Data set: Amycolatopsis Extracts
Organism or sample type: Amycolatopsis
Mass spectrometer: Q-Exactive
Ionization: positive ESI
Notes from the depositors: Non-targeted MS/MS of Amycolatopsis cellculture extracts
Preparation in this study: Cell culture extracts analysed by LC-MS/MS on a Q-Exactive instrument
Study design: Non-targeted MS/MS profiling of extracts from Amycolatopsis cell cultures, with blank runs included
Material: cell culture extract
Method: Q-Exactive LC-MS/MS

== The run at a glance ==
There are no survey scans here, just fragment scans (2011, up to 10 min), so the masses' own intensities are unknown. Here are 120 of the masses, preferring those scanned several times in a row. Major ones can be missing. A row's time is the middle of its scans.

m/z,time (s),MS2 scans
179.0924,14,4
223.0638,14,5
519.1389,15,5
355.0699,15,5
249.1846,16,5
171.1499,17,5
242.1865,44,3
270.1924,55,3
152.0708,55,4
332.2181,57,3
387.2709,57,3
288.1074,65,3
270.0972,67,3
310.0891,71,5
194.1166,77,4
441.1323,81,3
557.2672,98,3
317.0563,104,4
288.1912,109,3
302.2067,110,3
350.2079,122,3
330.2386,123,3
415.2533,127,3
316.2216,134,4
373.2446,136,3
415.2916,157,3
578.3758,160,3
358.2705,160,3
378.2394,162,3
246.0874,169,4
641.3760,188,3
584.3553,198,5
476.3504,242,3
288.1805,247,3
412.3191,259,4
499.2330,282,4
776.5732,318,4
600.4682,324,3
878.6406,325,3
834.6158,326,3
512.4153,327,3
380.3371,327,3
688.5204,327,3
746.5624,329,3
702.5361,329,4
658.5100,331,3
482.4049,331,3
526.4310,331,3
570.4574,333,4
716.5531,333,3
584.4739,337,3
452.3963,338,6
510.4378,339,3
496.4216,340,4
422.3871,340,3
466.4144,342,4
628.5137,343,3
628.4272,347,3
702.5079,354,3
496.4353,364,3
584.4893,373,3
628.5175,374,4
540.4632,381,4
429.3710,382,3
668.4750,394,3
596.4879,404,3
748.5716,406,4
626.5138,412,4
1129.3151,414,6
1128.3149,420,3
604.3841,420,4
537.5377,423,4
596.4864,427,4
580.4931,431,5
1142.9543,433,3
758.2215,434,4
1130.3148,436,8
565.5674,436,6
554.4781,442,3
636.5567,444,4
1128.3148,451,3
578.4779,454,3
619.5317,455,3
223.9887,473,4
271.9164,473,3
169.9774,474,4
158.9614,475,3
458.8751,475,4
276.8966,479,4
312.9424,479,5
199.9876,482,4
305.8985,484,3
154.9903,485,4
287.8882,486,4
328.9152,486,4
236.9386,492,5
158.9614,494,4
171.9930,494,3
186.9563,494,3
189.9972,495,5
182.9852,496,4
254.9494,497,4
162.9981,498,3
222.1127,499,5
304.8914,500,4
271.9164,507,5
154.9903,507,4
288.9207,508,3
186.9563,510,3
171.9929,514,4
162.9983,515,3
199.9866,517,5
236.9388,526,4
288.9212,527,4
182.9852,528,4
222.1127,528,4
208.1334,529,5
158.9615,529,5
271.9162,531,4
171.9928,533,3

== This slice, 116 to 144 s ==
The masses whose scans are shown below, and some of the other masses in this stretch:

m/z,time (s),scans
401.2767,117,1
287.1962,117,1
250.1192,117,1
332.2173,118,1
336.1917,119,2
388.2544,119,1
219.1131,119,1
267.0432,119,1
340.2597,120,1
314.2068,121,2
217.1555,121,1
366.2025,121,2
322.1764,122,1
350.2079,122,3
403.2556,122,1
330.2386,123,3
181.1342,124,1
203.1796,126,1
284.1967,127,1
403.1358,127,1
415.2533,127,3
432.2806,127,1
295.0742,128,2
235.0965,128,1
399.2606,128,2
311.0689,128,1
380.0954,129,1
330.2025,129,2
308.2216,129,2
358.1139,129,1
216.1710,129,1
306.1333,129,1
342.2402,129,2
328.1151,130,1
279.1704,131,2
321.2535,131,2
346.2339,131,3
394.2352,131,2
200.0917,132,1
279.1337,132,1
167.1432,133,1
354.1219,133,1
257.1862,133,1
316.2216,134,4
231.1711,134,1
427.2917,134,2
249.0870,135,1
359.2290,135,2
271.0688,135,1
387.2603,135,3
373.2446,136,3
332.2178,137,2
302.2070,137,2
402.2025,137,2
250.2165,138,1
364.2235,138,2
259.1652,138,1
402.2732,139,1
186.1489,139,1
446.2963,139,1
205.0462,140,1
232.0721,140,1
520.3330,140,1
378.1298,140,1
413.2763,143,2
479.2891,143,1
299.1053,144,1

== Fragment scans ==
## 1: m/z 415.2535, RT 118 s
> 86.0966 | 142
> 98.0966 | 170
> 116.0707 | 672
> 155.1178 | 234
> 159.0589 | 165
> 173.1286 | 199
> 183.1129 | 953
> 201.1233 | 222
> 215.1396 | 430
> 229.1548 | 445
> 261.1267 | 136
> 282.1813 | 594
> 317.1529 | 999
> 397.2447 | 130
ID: Low-mass fragments fit 173.1286 C8H17N2O2+, 116.0707 C5H10NO2+, 98.0966 C6H12N+, 86.0966 C5H12N+. No formula scored well. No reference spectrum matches.

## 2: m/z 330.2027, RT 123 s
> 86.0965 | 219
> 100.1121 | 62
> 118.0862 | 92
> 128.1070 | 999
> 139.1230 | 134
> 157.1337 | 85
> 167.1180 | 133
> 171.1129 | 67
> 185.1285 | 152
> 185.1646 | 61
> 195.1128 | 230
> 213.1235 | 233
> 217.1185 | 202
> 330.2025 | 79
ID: C15H28N3O5+; most likely C15H27N3O5 as [M+H]+. No structure assigned. Confidence 0.98.
Annotated peaks:
m/z 86.0965 C5H12N+
m/z 100.1121 C6H14N+
m/z 118.0862 C5H12NO2+
m/z 128.1070 C7H14NO+
m/z 139.1230 C8H15N2+
m/z 157.1337 C8H17N2O+
m/z 167.1180 C9H15N2O+
m/z 171.1129 C8H15N2O2+
m/z 185.1285 C9H17N2O2+
m/z 185.1646 C10H21N2O+
m/z 195.1128 C10H15N2O2+
m/z 213.1235 C10H17N2O3+
m/z 217.1185 C9H17N2O4+
m/z 330.2025 C15H28N3O5+ precursor

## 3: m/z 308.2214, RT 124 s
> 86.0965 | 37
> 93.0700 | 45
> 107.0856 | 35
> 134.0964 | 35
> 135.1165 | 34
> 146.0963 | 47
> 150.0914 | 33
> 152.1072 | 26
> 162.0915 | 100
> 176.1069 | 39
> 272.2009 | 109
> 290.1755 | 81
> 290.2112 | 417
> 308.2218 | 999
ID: The ion is C18H30NO3+. Confidence 0.99.
Annotated peaks:
m/z 86.0965 C5H12N+
m/z 93.0700 C7H9+
m/z 107.0856 C8H11+
m/z 134.0964 C9H12N+
m/z 135.1165 C10H15+
m/z 146.0963 C10H12N+
m/z 150.0914 C9H12NO+
m/z 152.1072 C9H14NO+
m/z 162.0915 C10H12NO+
m/z 176.1069 C11H14NO+
m/z 272.2009 C18H26NO+
m/z 290.2112 C18H28NO2+
m/z 308.2218 C18H30NO3+ precursor
Structure candidates for C18H29NO3 [M+H]+, most likely first:
CC(=CCC(C)C=C1CN2CC=CC2C(C)(O)C1O)C(C)O (in silico) 15%
not listed 85%

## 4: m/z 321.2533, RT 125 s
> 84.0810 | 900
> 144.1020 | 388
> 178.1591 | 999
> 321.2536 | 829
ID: The ion is C19H33N2O2+. Confidence 0.99. Likely class: Carboxylic acids and derivatives.
Annotated peaks:
m/z 84.0810 C5H10N+
m/z 144.1020 C7H14NO2+
m/z 178.1591 C12H20N+
m/z 321.2536 C19H33N2O2+ precursor

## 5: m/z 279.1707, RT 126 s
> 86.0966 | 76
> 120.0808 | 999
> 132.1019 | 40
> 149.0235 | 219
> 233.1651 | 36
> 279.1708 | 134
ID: C15H23N2O3+; most likely C15H22N2O3 as [M+H]+. No structure assigned. Confidence 0.94. Likely class: Carboxylic acids and derivatives.
Annotated peaks:
m/z 86.0966 C5H12N+
m/z 120.0808 C8H10N+
m/z 149.0235 C8H5O3+
m/z 279.1708 C15H23N2O3+ precursor
Structure candidates for C15H22N2O3 [M+H]+, most likely first:
H-Leu-Phe-OH, CC(C)CC(N)C(=O)NC(Cc1ccccc1)C(=O)O 12%
H-Phe-Leu-OH, CC(C)CC(NC(=O)C(N)Cc1ccccc1)C(=O)O 6%
H-Ile-Phe, CCC(C)C(N)C(=O)NC(Cc1ccccc1)C(=O)O 5%
Phenylalanylisoleucine, CCC(C)C(NC(=O)C(N)Cc1ccccc1)C(=O)O 3%
not listed 74%

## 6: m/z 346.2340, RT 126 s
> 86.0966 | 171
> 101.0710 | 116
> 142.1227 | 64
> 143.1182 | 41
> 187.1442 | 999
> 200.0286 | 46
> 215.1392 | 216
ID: Tentatively Thr-Ile-Leu, CCC(C)C(NC(=O)C(N)C(C)O)C(=O)NC(CC(C)C)C(=O)O or a related isomer (C16H31N3O5, [M+H]+). Confidence 0.51. Likely class: Polypeptides.
Annotated peaks:
m/z 86.0966 C5H12N+
m/z 101.0710 C4H9N2O+
m/z 142.1227 C8H16NO+
m/z 143.1182 C7H15N2O+
m/z 187.1442 C9H19N2O2+
m/z 215.1392 C10H19N2O3+
Structure candidates for C16H31N3O5 [M+H]+, most likely first:
Thr-Ile-Leu, CCC(C)C(NC(=O)C(N)C(C)O)C(=O)NC(CC(C)C)C(=O)O 9%
Thr-Ile-Ile, CCC(C)C(NC(=O)C(NC(=O)C(N)C(C)O)C(C)CC)C(=O)O 5%
Thr-Leu-Leu, CC(C)CC(NC(=O)C(CC(C)C)NC(=O)C(N)C(C)O)C(=O)O 5%
Thr-Leu-Ile, CCC(C)C(NC(=O)C(CC(C)C)NC(=O)C(N)C(C)O)C(=O)O 4%
not listed 77%

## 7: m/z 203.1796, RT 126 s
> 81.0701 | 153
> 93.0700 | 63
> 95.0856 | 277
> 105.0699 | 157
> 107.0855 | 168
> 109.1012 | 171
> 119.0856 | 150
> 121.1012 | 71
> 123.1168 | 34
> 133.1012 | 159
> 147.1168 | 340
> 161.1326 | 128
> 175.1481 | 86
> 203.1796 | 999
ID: The ion is C15H23+. Confidence 1.00.
Annotated peaks:
m/z 81.0701 C6H9+
m/z 93.0700 C7H9+
m/z 95.0856 C7H11+
m/z 105.0699 C8H9+
m/z 107.0855 C8H11+
m/z 109.1012 C8H13+
m/z 119.0856 C9H11+
m/z 121.1012 C9H13+
m/z 123.1168 C9H15+
m/z 133.1012 C10H13+
m/z 147.1168 C11H15+
m/z 161.1326 C12H17+
m/z 175.1481 C13H19+
m/z 203.1796 C15H23+ precursor

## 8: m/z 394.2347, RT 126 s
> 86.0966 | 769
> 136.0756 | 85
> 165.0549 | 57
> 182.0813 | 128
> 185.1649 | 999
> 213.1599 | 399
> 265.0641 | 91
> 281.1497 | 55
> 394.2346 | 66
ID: Tentative composition C20H32N3O5+. This scan alone may not settle the call. Confidence 0.61.
Annotated peaks:
m/z 86.0966 C5H12N+
m/z 136.0756 C8H10NO+
m/z 165.0549 C9H9O3+
m/z 182.0813 C9H12NO3+
m/z 185.1649 C10H21N2O+
m/z 213.1599 C11H21N2O2+
m/z 281.1497 C14H21N2O4+
m/z 394.2346 C20H32N3O5+ precursor
Structure candidates for C20H31N3O5 [M+H]+, most likely first:
Ile-Tyr-Val, CCC(C)C(N)C(=O)NC(Cc1ccc(O)cc1)C(=O)NC(C(=O)O)C(C)C 15%
Tyr-Ile-Val, CCC(C)C(NC(=O)C(N)Cc1ccc(O)cc1)C(=O)NC(C(=O)O)C(C)C 3%
Leu-Tyr-Val, CC(C)CC(N)C(=O)NC(Cc1ccc(O)cc1)C(=O)NC(C(=O)O)C(C)C 3%
not listed 79%

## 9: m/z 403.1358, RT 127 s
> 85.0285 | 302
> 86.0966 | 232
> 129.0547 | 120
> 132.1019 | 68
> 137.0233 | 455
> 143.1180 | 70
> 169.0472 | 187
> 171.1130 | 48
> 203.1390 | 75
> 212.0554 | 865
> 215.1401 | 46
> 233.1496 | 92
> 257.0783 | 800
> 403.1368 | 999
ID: Losses from the precursor: C6H10O4 to 257.0783. Low-mass fragments fit 171.1130 C8H15N2O2+, 143.1180 C7H15N2O+, 86.0966 C5H12N+, 85.0285 C4H5O2+. Ranked ion formulas (unconfirmed): C17H27N2O5S2+, score 0.13. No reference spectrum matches.

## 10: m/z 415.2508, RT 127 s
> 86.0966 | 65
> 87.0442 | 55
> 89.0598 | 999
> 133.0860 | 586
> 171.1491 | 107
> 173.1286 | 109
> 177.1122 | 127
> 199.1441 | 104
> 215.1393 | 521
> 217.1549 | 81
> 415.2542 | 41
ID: Low-mass fragments fit 89.0598 C4H9O2+, 87.0442 C4H7O2+, 86.0966 C5H12N+. No formula scored well. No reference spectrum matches.

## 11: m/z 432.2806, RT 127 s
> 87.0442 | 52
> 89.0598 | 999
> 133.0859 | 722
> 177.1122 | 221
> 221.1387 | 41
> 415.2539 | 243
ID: Likely Nonaethylene glycol, OCCOCCOCCOCCOCCOCCOCCOCCOCCO (C18H38O10, [M+NH4]+). Confidence 0.88. Likely class: Organooxygen compounds.
Annotated peaks:
m/z 87.0442 C4H7O2+
m/z 89.0598 C4H9O2+ (*CCOCCO)
m/z 133.0859 C6H13O3+ (*CCOCCOCCO)
m/z 177.1122 C8H17O4+ (*CCOCCOCCOCCO)
m/z 221.1387 C10H21O5+ (*CCOCCOCCOCCOCCO)
m/z 415.2539 C18H39O10+
Structure candidates for C18H38O10 [M+NH4]+, most likely first:
Nonaethylene glycol, OCCOCCOCCOCCOCCOCCOCCOCCOCCO 88%
not listed 12%

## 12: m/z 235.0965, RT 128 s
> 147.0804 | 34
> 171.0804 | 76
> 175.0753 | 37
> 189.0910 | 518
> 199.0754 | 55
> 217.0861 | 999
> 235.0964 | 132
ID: C13H15O4+; most likely C13H14O4 as [M+H]+. No structure assigned. Confidence 0.96.
Annotated peaks:
m/z 171.0804 C12H11O+
m/z 189.0910 C12H13O2+
m/z 199.0754 C13H11O2+
m/z 217.0861 C13H13O3+
m/z 235.0964 C13H15O4+ precursor

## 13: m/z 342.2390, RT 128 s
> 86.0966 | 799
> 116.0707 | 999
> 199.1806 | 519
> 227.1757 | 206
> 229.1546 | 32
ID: Tentatively Ile-Ile-Pro, CCC(C)C(N)C(=O)NC(C(=O)N1CCCC1C(=O)O)C(C)CC or a related isomer (C17H31N3O4, [M+H]+). Confidence 0.53. Likely class: Carboxylic acids and derivatives.
Annotated peaks:
m/z 86.0966 C5H12N+
m/z 116.0707 C5H10NO2+
m/z 199.1806 C11H23N2O+
m/z 227.1757 C12H23N2O2+
Structure candidates for C17H31N3O4 [M+H]+, most likely first:
Ile-Ile-Pro, CCC(C)C(N)C(=O)NC(C(=O)N1CCCC1C(=O)O)C(C)CC 25%
Ile-Leu-Pro, CCC(C)C(N)C(=O)NC(CC(C)C)C(=O)N1CCCC1C(=O)O 8%
Leu-Ile-Pro, CCC(C)C(NC(=O)C(N)CC(C)C)C(=O)N1CCCC1C(=O)O 5%
Leu-Leu-Pro, CC(C)CC(N)C(=O)NC(CC(C)C)C(=O)N1CCCC1C(=O)O 5%
not listed 57%

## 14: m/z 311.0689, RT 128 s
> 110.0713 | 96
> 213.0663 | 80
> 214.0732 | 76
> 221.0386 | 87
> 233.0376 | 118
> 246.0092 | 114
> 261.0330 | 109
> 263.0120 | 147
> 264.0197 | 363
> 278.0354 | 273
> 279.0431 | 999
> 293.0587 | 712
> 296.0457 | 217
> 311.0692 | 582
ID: Losses from the precursor: H2O to 293.0587, CH4O to 279.0431. Low-mass fragments fit 110.0713 C5H8N3+. Ranked ion formulas (unconfirmed): C13H15N2O5S+, score 0.43. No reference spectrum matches.

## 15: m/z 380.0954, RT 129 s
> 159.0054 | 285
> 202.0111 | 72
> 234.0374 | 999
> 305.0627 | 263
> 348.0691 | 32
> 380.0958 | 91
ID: C15H19NNaO9+; most likely C15H19NO9 as [M+Na]+. No structure assigned. Confidence 0.99. Likely class: Organooxygen compounds.
Annotated peaks:
m/z 159.0054 C7H4NaO3+
m/z 202.0111 C8H5NNaO4+
m/z 234.0374 C9H9NNaO5+
m/z 305.0627 C13H14NaO7+
m/z 380.0958 C15H19NNaO9+ precursor

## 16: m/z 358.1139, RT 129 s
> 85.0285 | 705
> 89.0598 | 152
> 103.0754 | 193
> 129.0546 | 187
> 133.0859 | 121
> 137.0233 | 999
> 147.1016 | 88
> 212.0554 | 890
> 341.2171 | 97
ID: Comes out with scan 15, and together they fit one molecule, C15H19NO9, as [M+Na]+ there and [M+H]+ here. That would make the ion C15H20NO9+.
Annotated peaks:
m/z 85.0285 C4H5O2+
m/z 89.0598 C4H9O2+
m/z 103.0754 C5H11O2+
m/z 129.0546 C6H9O3+
m/z 133.0859 C6H13O3+
m/z 137.0233 C7H5O3+
m/z 147.1016 C7H15O3+
m/z 212.0554 C9H10NO5+

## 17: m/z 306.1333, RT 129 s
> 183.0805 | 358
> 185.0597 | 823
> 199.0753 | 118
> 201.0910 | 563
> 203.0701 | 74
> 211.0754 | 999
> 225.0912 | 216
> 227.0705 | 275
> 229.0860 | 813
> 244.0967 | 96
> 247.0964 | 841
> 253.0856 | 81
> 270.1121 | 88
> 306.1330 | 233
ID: The ion is C16H20NO5+. Confidence 0.99.
Annotated peaks:
m/z 183.0805 C13H11O+
m/z 185.0597 C12H9O2+
m/z 199.0753 C13H11O2+
m/z 201.0910 C13H13O2+
m/z 203.0701 C12H11O3+
m/z 211.0754 C14H11O2+
m/z 225.0912 C15H13O2+
m/z 227.0705 C14H11O3+
m/z 229.0860 C14H13O3+
m/z 244.0967 C14H14NO3+
m/z 247.0964 C14H15O4+
m/z 253.0856 C16H13O3+
m/z 270.1121 C16H16NO3+
m/z 306.1330 C16H20NO5+ precursor

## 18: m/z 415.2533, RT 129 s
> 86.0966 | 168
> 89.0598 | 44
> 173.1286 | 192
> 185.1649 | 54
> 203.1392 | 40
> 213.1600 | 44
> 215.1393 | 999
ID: Appears at about the same time as scan 11, and together they fit one molecule, C18H38O10, as [M+NH4]+ there and [M+H]+ here. Going by this scan only: C19H35N4O6+; most likely C19H34N4O6 as [M+H]+. No structure assigned. Confidence 0.98.
Annotated peaks:
m/z 86.0966 C5H12N+
m/z 89.0598 C4H9O2+
m/z 173.1286 C8H17N2O2+
m/z 185.1649 C10H21N2O+
m/z 213.1600 C11H21N2O2+
m/z 215.1393 C10H19N2O3+

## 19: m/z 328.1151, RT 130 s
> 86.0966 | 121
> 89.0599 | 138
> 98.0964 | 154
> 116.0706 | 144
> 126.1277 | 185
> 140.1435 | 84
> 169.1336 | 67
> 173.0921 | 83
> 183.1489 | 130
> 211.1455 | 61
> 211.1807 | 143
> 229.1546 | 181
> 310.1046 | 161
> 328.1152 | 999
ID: C16H19NNaO5+; most likely C16H19NO5 as [M+Na]+. No structure assigned. Another ion of the same compound would help confirm this. Confidence 0.89.
Annotated peaks:
m/z 86.0966 C5H12N+
m/z 89.0599 C4H9O2+
m/z 98.0964 C6H12N+
m/z 116.0706 C5H10NO2+
m/z 126.1277 C8H16N+
m/z 310.1046 C16H17NNaO4+
m/z 328.1152 C16H19NNaO5+ precursor

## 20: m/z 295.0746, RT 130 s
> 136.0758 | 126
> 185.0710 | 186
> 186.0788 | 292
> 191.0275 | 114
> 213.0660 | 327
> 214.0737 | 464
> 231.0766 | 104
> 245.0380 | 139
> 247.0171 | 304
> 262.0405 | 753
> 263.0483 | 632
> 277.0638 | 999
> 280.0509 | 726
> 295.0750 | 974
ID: Losses from the precursor: H2O to 277.0638, CH4O to 263.0483. Ranked ion formulas (unconfirmed): C13H15N2O4S+, score 0.84. Top candidate: [M+H]+ of C13H14N2O4S. Assuming C13H15N2O4S+: assigned product ions: 277.0638 C13H13N2O3S+, 263.0483 C12H11N2O3S+, 247.0171 C11H7N2O3S+, 245.0380 C12H9N2O2S+, 231.0766 C12H11N2O3+, 213.0660 C12H9N2O2+, 191.0275 C9H7N2OS+, 185.0710 C11H9N2O+, 136.0758 C8H10NO+. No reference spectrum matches.

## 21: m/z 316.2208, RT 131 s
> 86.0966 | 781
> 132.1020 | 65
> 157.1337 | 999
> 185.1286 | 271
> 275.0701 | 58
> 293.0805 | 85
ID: C15H30N3O4+; most likely C15H29N3O4 as [M+H]+. No structure assigned. Confidence 0.72.
Annotated peaks:
m/z 86.0966 C5H12N+
m/z 132.1020 C6H14NO2+
m/z 157.1337 C8H17N2O+
m/z 185.1286 C9H17N2O2+
Structure candidates for C15H29N3O4 [M+H]+, most likely first:
Leu-Ala-Leu, CC(C)CC(N)C(=O)NC(C)C(=O)NC(CC(C)C)C(=O)O 18%
Ala-Ile-Ile, CCC(C)C(NC(=O)C(NC(=O)C(C)N)C(C)CC)C(=O)O 5%
Ile-Ala-Ile, CCC(C)C(N)C(=O)NC(C)C(=O)NC(C(=O)O)C(C)CC 5%
Ile-Ala-Leu, CCC(C)C(N)C(=O)NC(C)C(=O)NC(CC(C)C)C(=O)O 4%
not listed 68%

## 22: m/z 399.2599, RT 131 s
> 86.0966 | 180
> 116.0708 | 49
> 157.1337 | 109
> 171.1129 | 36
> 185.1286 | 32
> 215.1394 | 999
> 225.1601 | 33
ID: C19H35N4O5+; most likely C19H34N4O5 as [M+H]+. No structure assigned. Confidence 0.98. Likely class: Polypeptides.
Annotated peaks:
m/z 86.0966 C5H12N+
m/z 116.0708 C5H10NO2+
m/z 157.1337 C8H17N2O+
m/z 215.1394 C10H19N2O3+
Structure candidates for C19H34N4O5 [M+H]+, most likely first:
CCC(C)C(NC(=O)C(C)N)C(=O)N1CCCC1C(=O)NC(C(=O)O)C(C)C (in silico) 7%
CC(C)CC(NC(=O)C(C)N)C(=O)N1CCCC1C(=O)NC(C(=O)O)C(C)C (in silico) 4%
CC(C)CC(N)C(=O)NC(C)C(=O)N1CCCC1C(=O)NC(C(=O)O)C(C)C (in silico) 4%
CCC(C)C(N)C(=O)NC(C)C(=O)N1CCCC1C(=O)NC(C(=O)O)C(C)C (in silico) 3%
not listed 82%

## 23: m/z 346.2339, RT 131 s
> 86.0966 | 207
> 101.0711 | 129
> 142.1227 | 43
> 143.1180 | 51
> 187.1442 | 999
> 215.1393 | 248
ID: Tentatively Thr-Ile-Leu, CCC(C)C(NC(=O)C(N)C(C)O)C(=O)NC(CC(C)C)C(=O)O or a related isomer (C16H31N3O5, [M+H]+). Confidence 0.51. Likely class: Polypeptides.
Annotated peaks:
m/z 86.0966 C5H12N+
m/z 101.0711 C4H9N2O+
m/z 142.1227 C8H16NO+
m/z 143.1180 C7H15N2O+
m/z 187.1442 C9H19N2O2+
m/z 215.1393 C10H19N2O3+
Structure candidates for C16H31N3O5 [M+H]+, most likely first:
Thr-Ile-Leu, CCC(C)C(NC(=O)C(N)C(C)O)C(=O)NC(CC(C)C)C(=O)O 9%
Thr-Ile-Ile, CCC(C)C(NC(=O)C(NC(=O)C(N)C(C)O)C(C)CC)C(=O)O 5%
Thr-Leu-Leu, CC(C)CC(NC(=O)C(CC(C)C)NC(=O)C(N)C(C)O)C(=O)O 5%
Thr-Leu-Ile, CCC(C)C(NC(=O)C(CC(C)C)NC(=O)C(N)C(C)O)C(=O)O 4%
not listed 77%

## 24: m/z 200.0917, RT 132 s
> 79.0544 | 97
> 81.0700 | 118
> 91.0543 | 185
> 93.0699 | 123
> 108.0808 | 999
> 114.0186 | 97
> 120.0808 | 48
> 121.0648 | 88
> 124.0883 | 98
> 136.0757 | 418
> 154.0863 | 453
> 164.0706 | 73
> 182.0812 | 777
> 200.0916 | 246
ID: C9H14NO4+; most likely C9H13NO4 as [M+H]+. No structure assigned. Confidence 0.93.
Annotated peaks:
m/z 79.0544 C6H7+
m/z 81.0700 C6H9+
m/z 91.0543 C7H7+
m/z 93.0699 C7H9+
m/z 108.0808 C7H10N+
m/z 114.0186 C4H4NO3+
m/z 120.0808 C8H10N+
m/z 121.0648 C8H9O+
m/z 136.0757 C8H10NO+
m/z 154.0863 C8H12NO2+
m/z 164.0706 C9H10NO2+
m/z 182.0812 C9H12NO3+
m/z 200.0916 C9H14NO4+ precursor

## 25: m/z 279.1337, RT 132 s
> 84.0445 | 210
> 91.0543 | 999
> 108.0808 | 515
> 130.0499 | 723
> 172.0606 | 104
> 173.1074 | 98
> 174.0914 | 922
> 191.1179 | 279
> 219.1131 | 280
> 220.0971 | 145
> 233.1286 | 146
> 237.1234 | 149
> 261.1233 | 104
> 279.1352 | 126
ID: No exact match. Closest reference: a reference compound, CC(=O)NC(CCC(=O)O)C(=O)NCCc1ccc(O)cc1 ([M+H]+ 309.1445), shifted by -30.0106 (-CH2O). Likely C14H18N2O4, observed as [M+H]+.
Annotated peaks:
m/z 84.0445 C4H6NO+
m/z 91.0543 C7H7+
m/z 108.0808 C7H10N+
m/z 130.0499 C5H8NO3+
m/z 172.0606 C7H10NO4+
m/z 173.1074 C11H13N2+
m/z 174.0914 C11H12NO+
m/z 191.1179 C11H15N2O+
m/z 219.1131 C12H15N2O2+
m/z 220.0971 C12H14NO3+
m/z 233.1286 C13H17N2O2+
m/z 237.1234 C12H17N2O3+
m/z 279.1352 C14H19N2O4+ precursor

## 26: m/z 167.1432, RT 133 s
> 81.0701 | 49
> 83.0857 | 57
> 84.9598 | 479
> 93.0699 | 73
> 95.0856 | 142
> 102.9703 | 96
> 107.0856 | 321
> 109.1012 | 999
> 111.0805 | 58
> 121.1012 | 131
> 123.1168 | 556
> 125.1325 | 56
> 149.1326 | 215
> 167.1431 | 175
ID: C11H19O+; most likely C11H18O as [M+H]+. No structure assigned. Confidence 0.74.
Annotated peaks:
m/z 81.0701 C6H9+
m/z 83.0857 C6H11+
m/z 93.0699 C7H9+
m/z 95.0856 C7H11+
m/z 107.0856 C8H11+
m/z 109.1012 C8H13+
m/z 111.0805 C7H11O+
m/z 121.1012 C9H13+
m/z 123.1168 C9H15+
m/z 125.1325 C9H17+
m/z 149.1326 C11H17+
m/z 167.1431 C11H19O+ precursor
Structure candidates for C11H18O [M+H]+, most likely first:
2,6,6-Trimethyl-1-cyclohexene-1-acetaldehyde, CC1=C(CC=O)C(C)(C)CCC1 39%
3-(2,2,3-trimethylcyclopent-3-en-1-yl)propanal, CC1=CCC(CCC=O)C1(C)C 6%
1-[(1R,2S)-1,2,4-trimethylcyclohex-3-en-1-yl]ethanone, CC(=O)C1(C)CCC(C)=CC1C 5%
2-(3,5,5-trimethylcyclohex-2-en-1-yl)acetaldehyde, CC1=CC(CC=O)CC(C)(C)C1 4%
CC(C)=CC1C(CC=O)C1(C)C 4%
not listed 42%

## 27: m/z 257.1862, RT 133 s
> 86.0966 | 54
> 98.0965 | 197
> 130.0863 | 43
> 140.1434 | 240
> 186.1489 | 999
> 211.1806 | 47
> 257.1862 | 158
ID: C13H25N2O3+; most likely C13H24N2O3 as [M+H]+. No structure assigned. Confidence 0.88.
Annotated peaks:
m/z 86.0966 C5H12N+
m/z 98.0965 C6H12N+
m/z 130.0863 C6H12NO2+
m/z 140.1434 C9H18N+
m/z 186.1489 C10H20NO2+
m/z 211.1806 C12H23N2O+
m/z 257.1862 C13H25N2O3+ precursor

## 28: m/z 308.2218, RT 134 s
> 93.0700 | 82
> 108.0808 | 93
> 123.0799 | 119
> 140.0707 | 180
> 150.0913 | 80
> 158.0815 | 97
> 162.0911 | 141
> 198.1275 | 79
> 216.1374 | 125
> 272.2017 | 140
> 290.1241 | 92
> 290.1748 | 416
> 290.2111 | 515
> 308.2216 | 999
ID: C18H30NO3+; most likely C18H29NO3 as [M+H]+. No structure assigned. Confidence 0.84.
Annotated peaks:
m/z 93.0700 C7H9+
m/z 108.0808 C7H10N+
m/z 123.0799 C8H11O+
m/z 140.0707 C7H10NO2+
m/z 150.0913 C9H12NO+
m/z 158.0815 C7H12NO3+
m/z 162.0911 C10H12NO+
m/z 272.2017 C18H26NO+
m/z 290.2111 C18H28NO2+
m/z 308.2216 C18H30NO3+ precursor
Structure candidates for C18H29NO3 [M+H]+, most likely first:
12-(4-hydroxyanilino)dodecanoic acid, O=C(O)CCCCCCCCCCCNc1ccc(O)cc1 7%
Viriditin, CCCCC(O)C=C(C)C=CC=CC(=O)N1CCCC1CO 3%
not listed 90%

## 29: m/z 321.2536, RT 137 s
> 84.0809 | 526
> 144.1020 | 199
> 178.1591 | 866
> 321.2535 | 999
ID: The ion is C19H33N2O2+. Confidence 0.99. Likely class: Carboxylic acids and derivatives.
Annotated peaks:
m/z 84.0809 C5H10N+
m/z 144.1020 C7H14NO2+
m/z 178.1591 C12H20N+
m/z 321.2535 C19H33N2O2+ precursor

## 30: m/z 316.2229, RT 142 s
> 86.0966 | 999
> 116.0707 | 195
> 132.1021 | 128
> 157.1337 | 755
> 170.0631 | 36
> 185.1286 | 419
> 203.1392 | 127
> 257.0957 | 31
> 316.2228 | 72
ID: C15H30N3O4+; most likely C15H29N3O4 as [M+H]+. No structure assigned. Confidence 0.97.
Annotated peaks:
m/z 86.0966 C5H12N+
m/z 116.0707 C5H10NO2+
m/z 132.1021 C6H14NO2+
m/z 157.1337 C8H17N2O+
m/z 185.1286 C9H17N2O2+
m/z 203.1392 C9H19N2O3+
m/z 316.2228 C15H30N3O4+ precursor
Structure candidates for C15H29N3O4 [M+H]+, most likely first:
Ala-Ile-Ile, CCC(C)C(NC(=O)C(NC(=O)C(C)N)C(C)CC)C(=O)O 8%
Ala-Ile-Leu, CCC(C)C(NC(=O)C(C)N)C(=O)NC(CC(C)C)C(=O)O 6%
Ala-Leu-Ile, CCC(C)C(NC(=O)C(CC(C)C)NC(=O)C(C)N)C(=O)O 5%
Ala-Leu-Leu, CC(C)CC(NC(=O)C(CC(C)C)NC(=O)C(C)N)C(=O)O 3%
not listed 78%

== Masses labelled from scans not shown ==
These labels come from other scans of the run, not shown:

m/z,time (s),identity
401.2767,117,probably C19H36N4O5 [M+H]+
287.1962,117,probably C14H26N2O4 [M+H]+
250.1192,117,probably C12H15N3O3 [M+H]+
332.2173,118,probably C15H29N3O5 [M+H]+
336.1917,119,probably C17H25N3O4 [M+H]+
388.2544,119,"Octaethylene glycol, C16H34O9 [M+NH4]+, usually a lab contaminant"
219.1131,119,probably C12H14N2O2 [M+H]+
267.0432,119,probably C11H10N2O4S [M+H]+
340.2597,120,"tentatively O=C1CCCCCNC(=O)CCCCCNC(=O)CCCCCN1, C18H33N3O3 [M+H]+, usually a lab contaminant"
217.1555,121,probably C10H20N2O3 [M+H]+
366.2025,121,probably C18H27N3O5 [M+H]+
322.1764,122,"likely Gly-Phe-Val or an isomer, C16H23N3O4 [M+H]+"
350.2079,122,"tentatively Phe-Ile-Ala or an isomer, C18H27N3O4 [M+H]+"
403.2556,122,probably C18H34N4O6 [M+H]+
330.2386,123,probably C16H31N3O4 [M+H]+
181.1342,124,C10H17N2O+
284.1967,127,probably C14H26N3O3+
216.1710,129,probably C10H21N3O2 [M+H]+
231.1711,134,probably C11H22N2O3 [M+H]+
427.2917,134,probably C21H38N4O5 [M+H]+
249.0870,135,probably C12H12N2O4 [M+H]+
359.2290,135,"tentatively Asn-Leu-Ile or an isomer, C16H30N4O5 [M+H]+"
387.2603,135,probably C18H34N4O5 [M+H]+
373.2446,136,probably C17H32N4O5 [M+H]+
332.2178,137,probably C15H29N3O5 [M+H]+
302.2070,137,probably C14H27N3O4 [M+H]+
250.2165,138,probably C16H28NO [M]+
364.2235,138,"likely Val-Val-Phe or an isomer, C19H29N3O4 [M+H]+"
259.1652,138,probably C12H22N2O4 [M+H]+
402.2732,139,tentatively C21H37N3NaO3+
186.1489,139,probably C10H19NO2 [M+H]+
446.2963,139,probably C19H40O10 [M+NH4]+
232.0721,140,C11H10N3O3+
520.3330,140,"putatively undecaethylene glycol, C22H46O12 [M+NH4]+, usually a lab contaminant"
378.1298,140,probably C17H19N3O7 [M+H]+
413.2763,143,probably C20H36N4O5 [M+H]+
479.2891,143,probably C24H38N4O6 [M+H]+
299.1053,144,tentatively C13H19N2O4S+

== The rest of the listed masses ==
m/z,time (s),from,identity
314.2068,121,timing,probably [M+H-H2O]+ of the molecule that gives 332.2173 (C15H29N3O5)
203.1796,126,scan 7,C15H23+
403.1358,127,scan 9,unknown
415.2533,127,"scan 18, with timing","probably C19H34N4O6 [M+H]+, though it may just be [M+H]+ of the molecule that gives 432.2806 (likely Nonaethylene glycol), usually a lab contaminant"
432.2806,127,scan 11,"likely Nonaethylene glycol, C18H38O10 [M+NH4]+, usually a lab contaminant"
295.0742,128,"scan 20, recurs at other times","unknown (perhaps background, or a peak's tail)"
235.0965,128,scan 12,probably C13H14O4 [M+H]+
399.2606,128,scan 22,probably C19H34N4O5 [M+H]+
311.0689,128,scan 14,unknown
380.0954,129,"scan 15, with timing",probably [M+Na]+ of the molecule that gives 358.1139 (C15H19NO9)
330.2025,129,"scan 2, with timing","probably C15H27N3O5 [M+H]+, though it may just be [M+Na]+ of the molecule that gives 308.2216 (C18H29NO3)"
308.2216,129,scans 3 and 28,probably C18H29NO3 [M+H]+
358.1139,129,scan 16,probably C15H19NO9 [M+H]+
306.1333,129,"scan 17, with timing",probably [M+H]+ of the molecule that gives 328.1151 (C16H19NO5)
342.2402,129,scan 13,"tentatively Ile-Ile-Pro or an isomer, C17H31N3O4 [M+H]+"
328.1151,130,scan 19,probably C16H19NO5 [M+Na]+
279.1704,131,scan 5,probably C15H22N2O3 [M+H]+
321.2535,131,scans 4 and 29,C19H33N2O2+
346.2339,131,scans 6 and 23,"tentatively Thr-Ile-Leu or an isomer, C16H31N3O5 [M+H]+"
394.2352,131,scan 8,tentatively C20H32N3O5+
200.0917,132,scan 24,probably C9H13NO4 [M+H]+
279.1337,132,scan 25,probably C14H18N2O4 [M+H]+
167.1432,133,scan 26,probably C11H18O [M+H]+
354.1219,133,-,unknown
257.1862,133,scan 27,probably C13H24N2O3 [M+H]+
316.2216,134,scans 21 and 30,probably C15H29N3O4 [M+H]+
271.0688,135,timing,probably [M+Na]+ of the molecule that gives 249.0870 (C12H12N2O4)
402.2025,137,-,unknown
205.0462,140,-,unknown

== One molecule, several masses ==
- At 118 s, 2 masses probably come from one molecule, C15H29N3O5: 332.2173 [M+H]+ and 314.2068 [M+H-H2O]+.
- At 129 s, 2 masses probably come from one molecule, C15H19NO9: 358.1139 [M+H]+ and 380.0954 [M+Na]+.
- At 130 s, 2 masses probably come from one molecule, C16H19NO5: 328.1151 [M+Na]+ and 306.1333 [M+H]+.
- At 135 s, 2 masses probably come from one molecule, C12H12N2O4: 249.0870 [M+H]+ and 271.0688 [M+Na]+.